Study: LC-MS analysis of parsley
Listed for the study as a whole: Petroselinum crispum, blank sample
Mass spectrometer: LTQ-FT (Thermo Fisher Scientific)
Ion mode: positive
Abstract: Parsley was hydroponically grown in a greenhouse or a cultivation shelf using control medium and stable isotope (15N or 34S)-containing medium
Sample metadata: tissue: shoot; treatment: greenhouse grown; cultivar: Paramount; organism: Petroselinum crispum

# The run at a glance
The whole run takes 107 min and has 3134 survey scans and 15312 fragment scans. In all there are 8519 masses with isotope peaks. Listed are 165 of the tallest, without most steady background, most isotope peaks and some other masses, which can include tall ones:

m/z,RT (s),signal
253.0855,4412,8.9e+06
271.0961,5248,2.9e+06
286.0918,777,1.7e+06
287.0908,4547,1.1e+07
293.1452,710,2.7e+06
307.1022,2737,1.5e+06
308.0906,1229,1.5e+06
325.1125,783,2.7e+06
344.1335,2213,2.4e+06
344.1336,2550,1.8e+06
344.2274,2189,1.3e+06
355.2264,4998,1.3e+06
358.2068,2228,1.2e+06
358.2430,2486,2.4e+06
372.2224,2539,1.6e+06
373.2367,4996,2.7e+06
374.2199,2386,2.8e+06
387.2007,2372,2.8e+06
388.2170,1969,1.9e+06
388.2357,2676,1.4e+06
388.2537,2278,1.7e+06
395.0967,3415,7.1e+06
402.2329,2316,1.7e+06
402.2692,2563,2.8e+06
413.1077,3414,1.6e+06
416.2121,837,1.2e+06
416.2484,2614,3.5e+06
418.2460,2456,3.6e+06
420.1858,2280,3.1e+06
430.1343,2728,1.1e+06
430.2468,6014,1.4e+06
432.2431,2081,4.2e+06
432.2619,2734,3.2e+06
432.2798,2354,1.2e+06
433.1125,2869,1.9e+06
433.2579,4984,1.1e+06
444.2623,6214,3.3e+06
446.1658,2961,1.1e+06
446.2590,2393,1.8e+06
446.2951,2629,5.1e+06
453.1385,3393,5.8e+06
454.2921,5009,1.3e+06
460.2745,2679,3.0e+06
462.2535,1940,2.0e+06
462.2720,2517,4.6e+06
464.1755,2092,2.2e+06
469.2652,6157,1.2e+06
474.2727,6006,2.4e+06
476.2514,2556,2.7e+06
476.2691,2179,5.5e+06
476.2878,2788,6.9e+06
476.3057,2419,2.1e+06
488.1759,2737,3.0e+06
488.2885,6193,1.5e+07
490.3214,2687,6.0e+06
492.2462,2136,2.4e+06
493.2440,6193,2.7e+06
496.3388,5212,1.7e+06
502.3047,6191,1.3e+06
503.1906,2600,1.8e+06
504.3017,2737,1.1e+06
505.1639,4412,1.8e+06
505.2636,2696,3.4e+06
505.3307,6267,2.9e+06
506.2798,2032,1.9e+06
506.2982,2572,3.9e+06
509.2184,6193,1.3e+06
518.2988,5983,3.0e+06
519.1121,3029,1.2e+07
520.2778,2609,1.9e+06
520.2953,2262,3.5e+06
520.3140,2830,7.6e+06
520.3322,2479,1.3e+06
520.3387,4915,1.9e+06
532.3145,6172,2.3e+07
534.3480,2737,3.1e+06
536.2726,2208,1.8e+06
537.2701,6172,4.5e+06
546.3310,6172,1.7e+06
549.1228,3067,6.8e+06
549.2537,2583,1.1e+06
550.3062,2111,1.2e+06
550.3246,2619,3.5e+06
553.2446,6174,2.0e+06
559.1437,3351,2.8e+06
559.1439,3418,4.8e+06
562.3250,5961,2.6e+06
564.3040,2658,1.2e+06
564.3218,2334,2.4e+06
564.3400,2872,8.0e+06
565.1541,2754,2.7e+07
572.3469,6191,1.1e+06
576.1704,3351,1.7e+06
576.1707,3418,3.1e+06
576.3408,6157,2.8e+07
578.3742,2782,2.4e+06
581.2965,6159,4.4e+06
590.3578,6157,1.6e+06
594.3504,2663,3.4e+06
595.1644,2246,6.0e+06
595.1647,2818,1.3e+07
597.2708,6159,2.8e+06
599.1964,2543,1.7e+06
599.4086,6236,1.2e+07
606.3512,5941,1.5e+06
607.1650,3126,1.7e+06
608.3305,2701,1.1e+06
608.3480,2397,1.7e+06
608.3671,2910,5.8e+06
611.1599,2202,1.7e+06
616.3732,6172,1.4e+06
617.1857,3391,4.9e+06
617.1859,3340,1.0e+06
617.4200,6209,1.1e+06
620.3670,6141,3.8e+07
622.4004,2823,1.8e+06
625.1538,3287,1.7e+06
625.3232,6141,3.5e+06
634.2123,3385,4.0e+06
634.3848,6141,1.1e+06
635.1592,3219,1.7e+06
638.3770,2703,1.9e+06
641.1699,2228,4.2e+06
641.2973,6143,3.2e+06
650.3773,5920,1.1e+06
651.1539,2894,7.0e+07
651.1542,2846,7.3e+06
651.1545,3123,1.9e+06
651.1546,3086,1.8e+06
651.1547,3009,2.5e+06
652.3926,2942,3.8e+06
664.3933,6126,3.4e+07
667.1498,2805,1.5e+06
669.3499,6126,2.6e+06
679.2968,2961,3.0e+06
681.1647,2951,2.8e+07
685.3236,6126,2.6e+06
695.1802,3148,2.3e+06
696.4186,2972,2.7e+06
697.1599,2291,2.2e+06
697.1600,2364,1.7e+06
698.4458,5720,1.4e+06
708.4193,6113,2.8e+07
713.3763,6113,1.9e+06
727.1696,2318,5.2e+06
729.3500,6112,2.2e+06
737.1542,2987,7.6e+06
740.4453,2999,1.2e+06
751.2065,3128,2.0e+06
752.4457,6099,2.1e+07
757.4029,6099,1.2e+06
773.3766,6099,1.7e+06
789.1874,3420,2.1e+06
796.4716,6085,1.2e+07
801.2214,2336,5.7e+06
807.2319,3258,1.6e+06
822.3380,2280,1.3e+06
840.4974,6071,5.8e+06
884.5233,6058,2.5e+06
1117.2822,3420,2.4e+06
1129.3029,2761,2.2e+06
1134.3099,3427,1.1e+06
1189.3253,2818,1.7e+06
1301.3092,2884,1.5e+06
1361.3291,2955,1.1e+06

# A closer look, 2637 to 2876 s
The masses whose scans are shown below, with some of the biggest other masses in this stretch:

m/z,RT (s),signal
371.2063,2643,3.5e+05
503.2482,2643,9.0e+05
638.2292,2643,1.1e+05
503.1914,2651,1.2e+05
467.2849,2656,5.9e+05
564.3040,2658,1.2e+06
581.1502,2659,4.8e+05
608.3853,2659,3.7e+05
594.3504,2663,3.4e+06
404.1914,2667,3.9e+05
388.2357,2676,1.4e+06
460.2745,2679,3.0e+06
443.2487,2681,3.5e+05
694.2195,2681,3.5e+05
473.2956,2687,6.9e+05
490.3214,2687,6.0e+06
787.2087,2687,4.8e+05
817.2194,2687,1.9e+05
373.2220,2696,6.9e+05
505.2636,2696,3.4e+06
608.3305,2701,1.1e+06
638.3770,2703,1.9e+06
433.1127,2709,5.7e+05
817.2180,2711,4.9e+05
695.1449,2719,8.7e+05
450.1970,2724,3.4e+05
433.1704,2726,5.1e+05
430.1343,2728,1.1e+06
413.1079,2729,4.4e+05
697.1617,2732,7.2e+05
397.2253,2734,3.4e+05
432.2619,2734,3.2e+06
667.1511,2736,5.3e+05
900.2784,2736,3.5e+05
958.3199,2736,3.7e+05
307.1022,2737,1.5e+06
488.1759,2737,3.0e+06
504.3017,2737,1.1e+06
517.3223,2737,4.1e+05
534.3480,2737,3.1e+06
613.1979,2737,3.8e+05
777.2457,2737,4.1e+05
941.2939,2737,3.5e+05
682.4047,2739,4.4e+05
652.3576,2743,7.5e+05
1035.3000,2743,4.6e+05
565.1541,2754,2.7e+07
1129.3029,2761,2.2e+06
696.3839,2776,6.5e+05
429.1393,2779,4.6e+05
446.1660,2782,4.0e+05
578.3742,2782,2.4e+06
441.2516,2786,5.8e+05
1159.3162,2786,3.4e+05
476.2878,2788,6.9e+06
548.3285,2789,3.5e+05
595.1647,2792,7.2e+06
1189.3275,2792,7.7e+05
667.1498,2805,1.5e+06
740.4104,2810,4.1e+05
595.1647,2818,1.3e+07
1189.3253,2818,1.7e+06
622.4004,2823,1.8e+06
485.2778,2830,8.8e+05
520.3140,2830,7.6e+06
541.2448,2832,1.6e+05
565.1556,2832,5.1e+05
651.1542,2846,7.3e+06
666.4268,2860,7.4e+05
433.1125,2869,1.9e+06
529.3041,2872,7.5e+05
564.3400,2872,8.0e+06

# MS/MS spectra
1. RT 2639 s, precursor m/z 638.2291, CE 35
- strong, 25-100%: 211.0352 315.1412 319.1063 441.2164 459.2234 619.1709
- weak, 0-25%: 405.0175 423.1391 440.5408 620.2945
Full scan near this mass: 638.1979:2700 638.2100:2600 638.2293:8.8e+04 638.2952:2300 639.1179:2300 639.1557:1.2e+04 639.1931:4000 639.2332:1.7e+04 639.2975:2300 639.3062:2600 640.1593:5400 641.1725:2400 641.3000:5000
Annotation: Ion formula probably C26H40NO17+. This scan alone may not settle the call. Some main peaks are unassigned, so the spectrum may be mixed.

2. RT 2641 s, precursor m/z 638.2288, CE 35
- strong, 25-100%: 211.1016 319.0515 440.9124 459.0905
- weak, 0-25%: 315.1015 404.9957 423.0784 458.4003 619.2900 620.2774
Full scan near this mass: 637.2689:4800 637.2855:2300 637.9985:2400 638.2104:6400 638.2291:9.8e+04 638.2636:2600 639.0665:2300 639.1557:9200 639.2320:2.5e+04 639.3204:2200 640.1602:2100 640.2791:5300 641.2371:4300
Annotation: Ion formula probably C26H40NO17+. This scan alone may not settle the call. Some main peaks are unassigned, so the spectrum may be mixed.

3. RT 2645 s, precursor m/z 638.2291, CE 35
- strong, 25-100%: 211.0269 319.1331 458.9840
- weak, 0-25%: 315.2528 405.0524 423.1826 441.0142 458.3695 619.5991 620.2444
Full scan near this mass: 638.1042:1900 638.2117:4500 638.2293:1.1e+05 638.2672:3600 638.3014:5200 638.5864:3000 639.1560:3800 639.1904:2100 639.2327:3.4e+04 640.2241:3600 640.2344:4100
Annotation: Ion formula probably C26H40NO17+. This scan alone may not settle the call. Confidence 0.78.

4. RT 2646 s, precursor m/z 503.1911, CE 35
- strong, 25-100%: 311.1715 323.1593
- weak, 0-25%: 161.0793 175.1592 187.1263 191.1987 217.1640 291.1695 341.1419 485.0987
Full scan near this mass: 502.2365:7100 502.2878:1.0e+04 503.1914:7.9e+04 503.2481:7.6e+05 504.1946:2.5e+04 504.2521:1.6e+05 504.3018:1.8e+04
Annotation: Formula candidates: C25H29F2N4O3S+, score 0.29. The spectrum may be mixed.

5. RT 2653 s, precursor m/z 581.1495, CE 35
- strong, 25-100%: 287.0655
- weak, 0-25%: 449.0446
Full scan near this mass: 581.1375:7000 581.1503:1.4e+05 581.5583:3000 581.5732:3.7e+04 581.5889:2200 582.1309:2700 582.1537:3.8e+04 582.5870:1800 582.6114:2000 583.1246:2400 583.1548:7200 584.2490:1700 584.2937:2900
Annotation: Ion formula probably C26H29O15+. This scan alone may not settle the call. Some main peaks are unassigned, so the spectrum may be mixed.

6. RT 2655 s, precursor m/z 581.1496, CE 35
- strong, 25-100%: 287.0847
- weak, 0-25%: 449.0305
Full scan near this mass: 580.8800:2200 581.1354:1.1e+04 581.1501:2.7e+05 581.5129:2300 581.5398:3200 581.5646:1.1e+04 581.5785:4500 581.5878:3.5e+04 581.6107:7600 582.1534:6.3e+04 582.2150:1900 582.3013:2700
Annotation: Ion formula probably C26H29O15+. This scan alone may not settle the call. Confidence 0.81.

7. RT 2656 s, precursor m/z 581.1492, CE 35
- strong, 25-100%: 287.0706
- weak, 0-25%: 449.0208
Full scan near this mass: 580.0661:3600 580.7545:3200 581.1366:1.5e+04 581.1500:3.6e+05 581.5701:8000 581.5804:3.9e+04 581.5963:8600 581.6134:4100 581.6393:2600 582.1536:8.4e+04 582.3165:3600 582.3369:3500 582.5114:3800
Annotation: Ion formula probably C26H29O15+. Confidence 0.83.

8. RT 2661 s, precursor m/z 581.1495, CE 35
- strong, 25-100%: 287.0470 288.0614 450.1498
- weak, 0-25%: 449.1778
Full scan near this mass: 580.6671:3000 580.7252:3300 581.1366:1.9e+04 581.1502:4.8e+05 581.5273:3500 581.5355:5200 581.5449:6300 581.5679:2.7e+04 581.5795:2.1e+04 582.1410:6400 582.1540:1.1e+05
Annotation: Ion formula probably C26H29O15+. This scan alone may not settle the call.

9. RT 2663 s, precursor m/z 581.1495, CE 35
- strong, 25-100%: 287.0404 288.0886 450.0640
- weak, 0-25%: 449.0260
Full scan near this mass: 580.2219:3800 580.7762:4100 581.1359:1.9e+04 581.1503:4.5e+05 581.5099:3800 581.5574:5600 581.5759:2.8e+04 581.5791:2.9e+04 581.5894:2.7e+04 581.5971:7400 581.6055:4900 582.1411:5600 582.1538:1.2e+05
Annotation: Ion formula C26H29O15+; adduct and structure open. This scan alone may not settle the call. Confidence 0.90.
Structure candidates for C26H29O15 [M]+, most likely first:
  Cyanidine-3-O-sambubioside, OCC1OC(Oc2cc3c(O)cc(O)cc3[o+]c2-c2ccc(O)c(O)c2)C(OC2OCC(O)C(O)C2O)C(O)C1O: 0.29
  OCC1OC(OC2C(CO)OC(Oc3cc4c(O)cc(O)cc4[o+]c3-c3ccc(O)c(O)c3)C(O)C2O)C(O)C1O: 0.05
  OCC1OC(Oc2cc3c(O)cc(O)cc3[o+]c2-c2ccc(O)c(O)c2)C(O)C(O)C1OC1OCC(O)C(O)C1O: 0.03
  OCC1OC(Oc2cc3c(OC4OC(CO)C(O)C(O)C4O)cc(O)cc3[o+]c2-c2ccc(O)c(O)c2)C(O)C1O: 0.03
  something else: 0.60

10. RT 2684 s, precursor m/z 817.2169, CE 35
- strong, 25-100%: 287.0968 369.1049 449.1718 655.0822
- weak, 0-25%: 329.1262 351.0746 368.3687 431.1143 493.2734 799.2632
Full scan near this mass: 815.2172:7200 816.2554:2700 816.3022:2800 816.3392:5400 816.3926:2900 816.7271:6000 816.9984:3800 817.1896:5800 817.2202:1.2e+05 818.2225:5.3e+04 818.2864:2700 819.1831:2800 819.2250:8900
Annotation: Ion formula probably C38H41O20+. This scan alone may not settle the call.

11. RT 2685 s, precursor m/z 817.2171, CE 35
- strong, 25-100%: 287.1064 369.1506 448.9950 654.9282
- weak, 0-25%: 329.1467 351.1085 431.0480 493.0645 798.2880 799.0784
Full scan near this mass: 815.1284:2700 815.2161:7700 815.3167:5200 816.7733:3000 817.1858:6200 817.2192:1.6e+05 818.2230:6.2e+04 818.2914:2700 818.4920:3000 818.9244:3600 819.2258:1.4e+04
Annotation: Ion formula probably C38H41O20+. This scan alone may not settle the call.

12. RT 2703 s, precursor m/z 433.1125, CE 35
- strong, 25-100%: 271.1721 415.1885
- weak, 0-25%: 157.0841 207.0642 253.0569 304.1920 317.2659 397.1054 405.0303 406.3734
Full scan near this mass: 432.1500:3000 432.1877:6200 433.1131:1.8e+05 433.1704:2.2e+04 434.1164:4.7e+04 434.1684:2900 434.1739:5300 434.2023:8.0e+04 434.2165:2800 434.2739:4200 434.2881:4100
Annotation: Ion formula probably C21H21O10+. Some main peaks are unassigned, so the spectrum may be mixed.

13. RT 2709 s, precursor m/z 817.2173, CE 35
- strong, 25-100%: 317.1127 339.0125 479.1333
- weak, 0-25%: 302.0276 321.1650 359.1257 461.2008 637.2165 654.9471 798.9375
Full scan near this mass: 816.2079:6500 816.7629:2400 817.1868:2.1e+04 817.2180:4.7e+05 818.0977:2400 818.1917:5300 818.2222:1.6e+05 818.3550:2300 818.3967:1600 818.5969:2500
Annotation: Ion formula probably C38H41O20+.

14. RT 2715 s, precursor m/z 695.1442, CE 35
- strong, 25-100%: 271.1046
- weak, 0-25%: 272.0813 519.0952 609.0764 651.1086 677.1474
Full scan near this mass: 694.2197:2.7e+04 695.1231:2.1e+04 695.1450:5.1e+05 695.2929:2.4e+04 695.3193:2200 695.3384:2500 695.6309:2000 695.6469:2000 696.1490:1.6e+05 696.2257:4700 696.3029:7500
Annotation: Formula candidates: C41H25F2N2O5S+, score 0.23; C24H32N4O18P+, score 0.09.

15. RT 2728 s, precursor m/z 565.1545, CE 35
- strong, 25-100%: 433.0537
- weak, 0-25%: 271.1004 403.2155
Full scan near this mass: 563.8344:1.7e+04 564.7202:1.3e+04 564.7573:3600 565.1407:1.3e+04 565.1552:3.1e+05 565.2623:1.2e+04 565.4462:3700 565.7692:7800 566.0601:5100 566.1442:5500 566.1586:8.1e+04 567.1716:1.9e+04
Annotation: Ion formula probably C26H29O14+. This scan alone may not settle the call. Confidence 0.80.

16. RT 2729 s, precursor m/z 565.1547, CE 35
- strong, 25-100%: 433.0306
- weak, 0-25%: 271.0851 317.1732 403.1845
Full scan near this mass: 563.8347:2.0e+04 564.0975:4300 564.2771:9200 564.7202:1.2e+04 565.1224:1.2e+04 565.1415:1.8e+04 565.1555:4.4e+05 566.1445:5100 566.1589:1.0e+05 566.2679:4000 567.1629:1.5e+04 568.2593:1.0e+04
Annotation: Ion formula probably C26H29O14+. This scan alone may not settle the call. Some main peaks are unassigned, so the spectrum may be mixed.

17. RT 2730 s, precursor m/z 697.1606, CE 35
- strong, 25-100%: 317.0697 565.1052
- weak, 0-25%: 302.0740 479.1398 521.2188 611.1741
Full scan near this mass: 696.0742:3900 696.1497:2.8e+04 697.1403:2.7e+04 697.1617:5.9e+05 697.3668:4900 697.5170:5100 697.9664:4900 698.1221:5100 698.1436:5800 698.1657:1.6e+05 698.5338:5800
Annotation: Formula candidates: C22H39N2O19P2+, score 0.16.

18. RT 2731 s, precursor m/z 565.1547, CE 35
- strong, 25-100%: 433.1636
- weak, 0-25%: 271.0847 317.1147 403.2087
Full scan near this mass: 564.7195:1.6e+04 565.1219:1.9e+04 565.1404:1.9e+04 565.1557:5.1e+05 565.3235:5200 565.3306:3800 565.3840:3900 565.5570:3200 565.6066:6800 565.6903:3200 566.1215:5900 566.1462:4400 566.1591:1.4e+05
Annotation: Ion formula C26H29O14+; adduct and structure open. This scan alone may not settle the call. Some main peaks are unassigned, so the spectrum may be mixed.

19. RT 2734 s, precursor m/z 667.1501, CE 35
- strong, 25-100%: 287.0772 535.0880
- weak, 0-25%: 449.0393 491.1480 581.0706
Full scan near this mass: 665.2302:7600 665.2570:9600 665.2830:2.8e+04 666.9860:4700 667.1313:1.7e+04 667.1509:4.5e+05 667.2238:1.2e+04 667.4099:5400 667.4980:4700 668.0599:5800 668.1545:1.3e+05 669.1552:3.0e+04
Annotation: Formula candidates: C21H37N2O18P2+, score 0.08.

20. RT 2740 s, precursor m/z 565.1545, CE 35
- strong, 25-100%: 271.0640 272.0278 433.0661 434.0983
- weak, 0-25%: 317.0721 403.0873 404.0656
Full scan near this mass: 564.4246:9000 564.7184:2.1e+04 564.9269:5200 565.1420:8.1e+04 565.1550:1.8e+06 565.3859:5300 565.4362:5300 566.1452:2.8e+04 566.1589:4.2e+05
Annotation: Ion formula C26H29O14+; adduct and structure open. This scan alone may not settle the call.

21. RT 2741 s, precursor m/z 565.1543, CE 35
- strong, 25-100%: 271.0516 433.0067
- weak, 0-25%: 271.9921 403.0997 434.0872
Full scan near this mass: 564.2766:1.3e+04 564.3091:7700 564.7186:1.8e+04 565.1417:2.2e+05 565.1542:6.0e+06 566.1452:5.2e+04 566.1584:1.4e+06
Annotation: Ion formula C26H29O14+; adduct and structure open. This scan alone may not settle the call.

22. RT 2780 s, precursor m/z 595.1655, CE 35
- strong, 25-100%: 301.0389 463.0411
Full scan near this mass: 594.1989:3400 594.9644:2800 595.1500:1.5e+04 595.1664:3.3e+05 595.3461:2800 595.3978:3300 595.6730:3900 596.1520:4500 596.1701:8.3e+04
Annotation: Ion formula C27H31O15+; adduct and structure open. Confidence 0.91.

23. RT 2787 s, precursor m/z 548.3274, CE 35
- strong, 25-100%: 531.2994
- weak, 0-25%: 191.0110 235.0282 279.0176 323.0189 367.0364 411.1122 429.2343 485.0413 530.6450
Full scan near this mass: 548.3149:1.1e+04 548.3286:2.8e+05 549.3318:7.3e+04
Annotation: Unknown.

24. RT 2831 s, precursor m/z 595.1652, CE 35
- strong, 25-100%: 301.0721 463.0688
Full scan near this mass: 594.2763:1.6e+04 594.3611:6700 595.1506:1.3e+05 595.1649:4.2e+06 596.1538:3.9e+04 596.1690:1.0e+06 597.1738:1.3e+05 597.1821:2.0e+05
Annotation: Ion formula C27H31O15+; adduct and structure open. Confidence 0.94.

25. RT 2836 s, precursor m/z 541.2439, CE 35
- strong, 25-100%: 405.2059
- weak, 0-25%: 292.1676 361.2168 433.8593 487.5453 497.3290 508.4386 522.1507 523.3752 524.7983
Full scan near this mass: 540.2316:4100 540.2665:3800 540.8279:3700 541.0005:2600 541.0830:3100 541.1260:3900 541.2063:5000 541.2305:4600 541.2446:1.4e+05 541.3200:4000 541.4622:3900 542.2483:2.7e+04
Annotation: Formula candidates: C30H37O9+, score 0.16.

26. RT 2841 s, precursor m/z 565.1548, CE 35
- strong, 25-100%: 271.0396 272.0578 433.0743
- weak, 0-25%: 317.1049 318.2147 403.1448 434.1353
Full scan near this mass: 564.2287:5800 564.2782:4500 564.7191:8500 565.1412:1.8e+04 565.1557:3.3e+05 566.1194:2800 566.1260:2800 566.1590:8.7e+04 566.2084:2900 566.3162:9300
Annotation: Ion formula probably C26H29O14+. This scan alone may not settle the call. Confidence 0.88.

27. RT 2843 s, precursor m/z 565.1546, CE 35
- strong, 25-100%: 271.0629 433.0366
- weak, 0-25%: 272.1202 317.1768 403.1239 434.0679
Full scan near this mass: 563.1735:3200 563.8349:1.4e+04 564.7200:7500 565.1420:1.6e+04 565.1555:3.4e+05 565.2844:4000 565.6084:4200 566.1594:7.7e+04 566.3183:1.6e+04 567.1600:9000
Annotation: Ion formula probably C26H29O14+. This scan alone may not settle the call. Some main peaks are unassigned, so the spectrum may be mixed.

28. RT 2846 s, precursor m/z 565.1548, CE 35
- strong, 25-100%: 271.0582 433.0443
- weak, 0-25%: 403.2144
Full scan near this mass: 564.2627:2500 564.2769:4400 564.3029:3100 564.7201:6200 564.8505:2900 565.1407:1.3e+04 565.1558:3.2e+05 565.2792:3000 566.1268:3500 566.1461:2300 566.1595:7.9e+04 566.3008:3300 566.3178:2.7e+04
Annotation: Ion formula probably C26H29O14+. This scan alone may not settle the call.

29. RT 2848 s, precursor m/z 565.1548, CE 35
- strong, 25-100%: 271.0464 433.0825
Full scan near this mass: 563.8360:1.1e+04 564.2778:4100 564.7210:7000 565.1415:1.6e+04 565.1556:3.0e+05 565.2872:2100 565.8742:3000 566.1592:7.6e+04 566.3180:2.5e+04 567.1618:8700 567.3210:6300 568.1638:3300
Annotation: Ion formula probably C26H29O14+. This scan alone may not settle the call.

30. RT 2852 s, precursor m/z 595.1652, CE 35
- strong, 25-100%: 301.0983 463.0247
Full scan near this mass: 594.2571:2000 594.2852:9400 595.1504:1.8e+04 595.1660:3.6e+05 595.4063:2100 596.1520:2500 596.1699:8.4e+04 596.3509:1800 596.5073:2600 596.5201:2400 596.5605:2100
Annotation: Ion formula C27H31O15+; adduct and structure open. This scan alone may not settle the call.

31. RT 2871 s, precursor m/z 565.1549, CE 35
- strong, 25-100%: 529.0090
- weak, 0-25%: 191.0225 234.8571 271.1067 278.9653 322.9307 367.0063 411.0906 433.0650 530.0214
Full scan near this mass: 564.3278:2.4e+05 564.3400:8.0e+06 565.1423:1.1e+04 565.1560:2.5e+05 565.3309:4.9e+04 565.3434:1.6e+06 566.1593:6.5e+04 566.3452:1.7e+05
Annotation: Ion formula probably C26H29O14+. This scan alone may not settle the call. Some main peaks are unassigned, so the spectrum may be mixed. The spectrum may be mixed.

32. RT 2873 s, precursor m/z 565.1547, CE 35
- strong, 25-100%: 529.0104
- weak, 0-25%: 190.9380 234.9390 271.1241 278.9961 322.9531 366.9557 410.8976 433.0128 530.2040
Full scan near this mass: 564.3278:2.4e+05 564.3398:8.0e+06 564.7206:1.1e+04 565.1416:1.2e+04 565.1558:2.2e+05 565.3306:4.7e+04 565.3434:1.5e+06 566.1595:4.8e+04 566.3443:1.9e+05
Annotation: Ion formula probably C26H29O14+. This scan alone may not settle the call. Some main peaks are unassigned, so the spectrum may be mixed. The spectrum may be mixed.

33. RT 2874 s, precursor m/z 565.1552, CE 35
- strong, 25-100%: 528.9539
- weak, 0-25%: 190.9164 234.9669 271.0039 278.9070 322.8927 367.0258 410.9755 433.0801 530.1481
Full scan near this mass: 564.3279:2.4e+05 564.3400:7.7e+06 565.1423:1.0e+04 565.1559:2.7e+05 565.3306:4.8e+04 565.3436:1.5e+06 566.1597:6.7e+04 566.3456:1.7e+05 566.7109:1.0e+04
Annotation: Ion formula probably C26H29O14+. This scan alone may not settle the call. Some main peaks are unassigned, so the spectrum may be mixed. The spectrum may be mixed.

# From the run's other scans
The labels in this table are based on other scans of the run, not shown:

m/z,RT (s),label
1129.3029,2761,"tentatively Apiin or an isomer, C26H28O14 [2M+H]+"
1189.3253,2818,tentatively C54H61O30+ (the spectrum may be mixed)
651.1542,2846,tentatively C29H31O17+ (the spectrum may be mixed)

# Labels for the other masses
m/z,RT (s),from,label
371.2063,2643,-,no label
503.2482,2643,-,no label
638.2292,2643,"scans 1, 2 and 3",tentatively C26H40NO17+ (the spectrum may be mixed)
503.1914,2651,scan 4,no label
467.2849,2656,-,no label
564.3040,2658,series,"probably an ethoxylated polymer, one of a series with steps of C2H4O"
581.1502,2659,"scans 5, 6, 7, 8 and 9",tentatively C26H29O15+ (the spectrum may be mixed)
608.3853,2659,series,"probably an ethoxylated polymer, one of a series with steps of C2H4O"
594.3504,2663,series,"probably an ethoxylated polymer, one of a series with steps of C2H4O"
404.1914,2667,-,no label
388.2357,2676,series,"probably an ethoxylated polymer, one of a series with steps of C2H4O"
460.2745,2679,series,"probably an ethoxylated polymer, one of a series with steps of C2H4O"
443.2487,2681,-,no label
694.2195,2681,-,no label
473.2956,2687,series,"probably an ethoxylated polymer, one of a series with steps of C2H4O"
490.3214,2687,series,"probably an ethoxylated polymer, one of a series with steps of C2H4O"
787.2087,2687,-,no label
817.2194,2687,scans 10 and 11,tentatively C38H41O20+
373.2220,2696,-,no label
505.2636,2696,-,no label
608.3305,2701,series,"probably an ethoxylated polymer, one of a series with steps of C2H4O"
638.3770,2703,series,"probably an ethoxylated polymer, one of a series with steps of C2H4O"
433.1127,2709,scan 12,tentatively C21H21O10+ (the spectrum may be mixed)
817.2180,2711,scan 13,tentatively C38H41O20+
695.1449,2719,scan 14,no label
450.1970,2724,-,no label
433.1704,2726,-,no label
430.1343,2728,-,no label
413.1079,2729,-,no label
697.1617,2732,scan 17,no label
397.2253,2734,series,"probably an ethoxylated polymer, one of a series with steps of C2H4O"
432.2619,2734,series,"probably an ethoxylated polymer, one of a series with steps of C2H4O"
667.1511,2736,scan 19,no label
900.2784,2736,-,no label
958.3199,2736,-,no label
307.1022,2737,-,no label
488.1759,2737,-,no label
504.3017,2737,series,"probably an ethoxylated polymer, one of a series with steps of C2H4O"
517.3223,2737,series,"probably an ethoxylated polymer, one of a series with steps of C2H4O"
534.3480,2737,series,"probably an ethoxylated polymer, one of a series with steps of C2H4O"
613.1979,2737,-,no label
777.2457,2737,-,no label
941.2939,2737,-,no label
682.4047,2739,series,"probably an ethoxylated polymer, one of a series with steps of C2H4O"
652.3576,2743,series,"probably an ethoxylated polymer, one of a series with steps of C2H4O"
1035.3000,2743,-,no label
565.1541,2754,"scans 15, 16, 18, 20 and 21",tentatively C26H29O14+
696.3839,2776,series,"probably an ethoxylated polymer, one of a series with steps of C2H4O"
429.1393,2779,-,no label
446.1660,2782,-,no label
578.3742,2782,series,"probably an ethoxylated polymer, one of a series with steps of C2H4O"
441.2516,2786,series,"probably an ethoxylated polymer, one of a series with steps of C2H4O"
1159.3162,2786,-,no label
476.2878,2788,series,"probably an ethoxylated polymer, one of a series with steps of C2H4O"
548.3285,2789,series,"probably an ethoxylated polymer, one of a series with steps of C2H4O"
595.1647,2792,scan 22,C27H31O15+
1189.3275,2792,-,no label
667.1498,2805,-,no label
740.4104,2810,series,"probably an ethoxylated polymer, one of a series with steps of C2H4O"
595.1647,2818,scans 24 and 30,C27H31O15+
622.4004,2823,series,"probably an ethoxylated polymer, one of a series with steps of C2H4O"
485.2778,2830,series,"probably an ethoxylated polymer, one of a series with steps of C2H4O"
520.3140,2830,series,"probably an ethoxylated polymer, one of a series with steps of C2H4O"
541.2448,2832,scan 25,no label
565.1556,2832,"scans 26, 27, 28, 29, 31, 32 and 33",tentatively C26H29O14+
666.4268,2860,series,"probably an ethoxylated polymer, one of a series with steps of C2H4O"
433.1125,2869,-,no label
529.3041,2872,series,"probably an ethoxylated polymer, one of a series with steps of C2H4O"
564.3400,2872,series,"probably an ethoxylated polymer, one of a series with steps of C2H4O"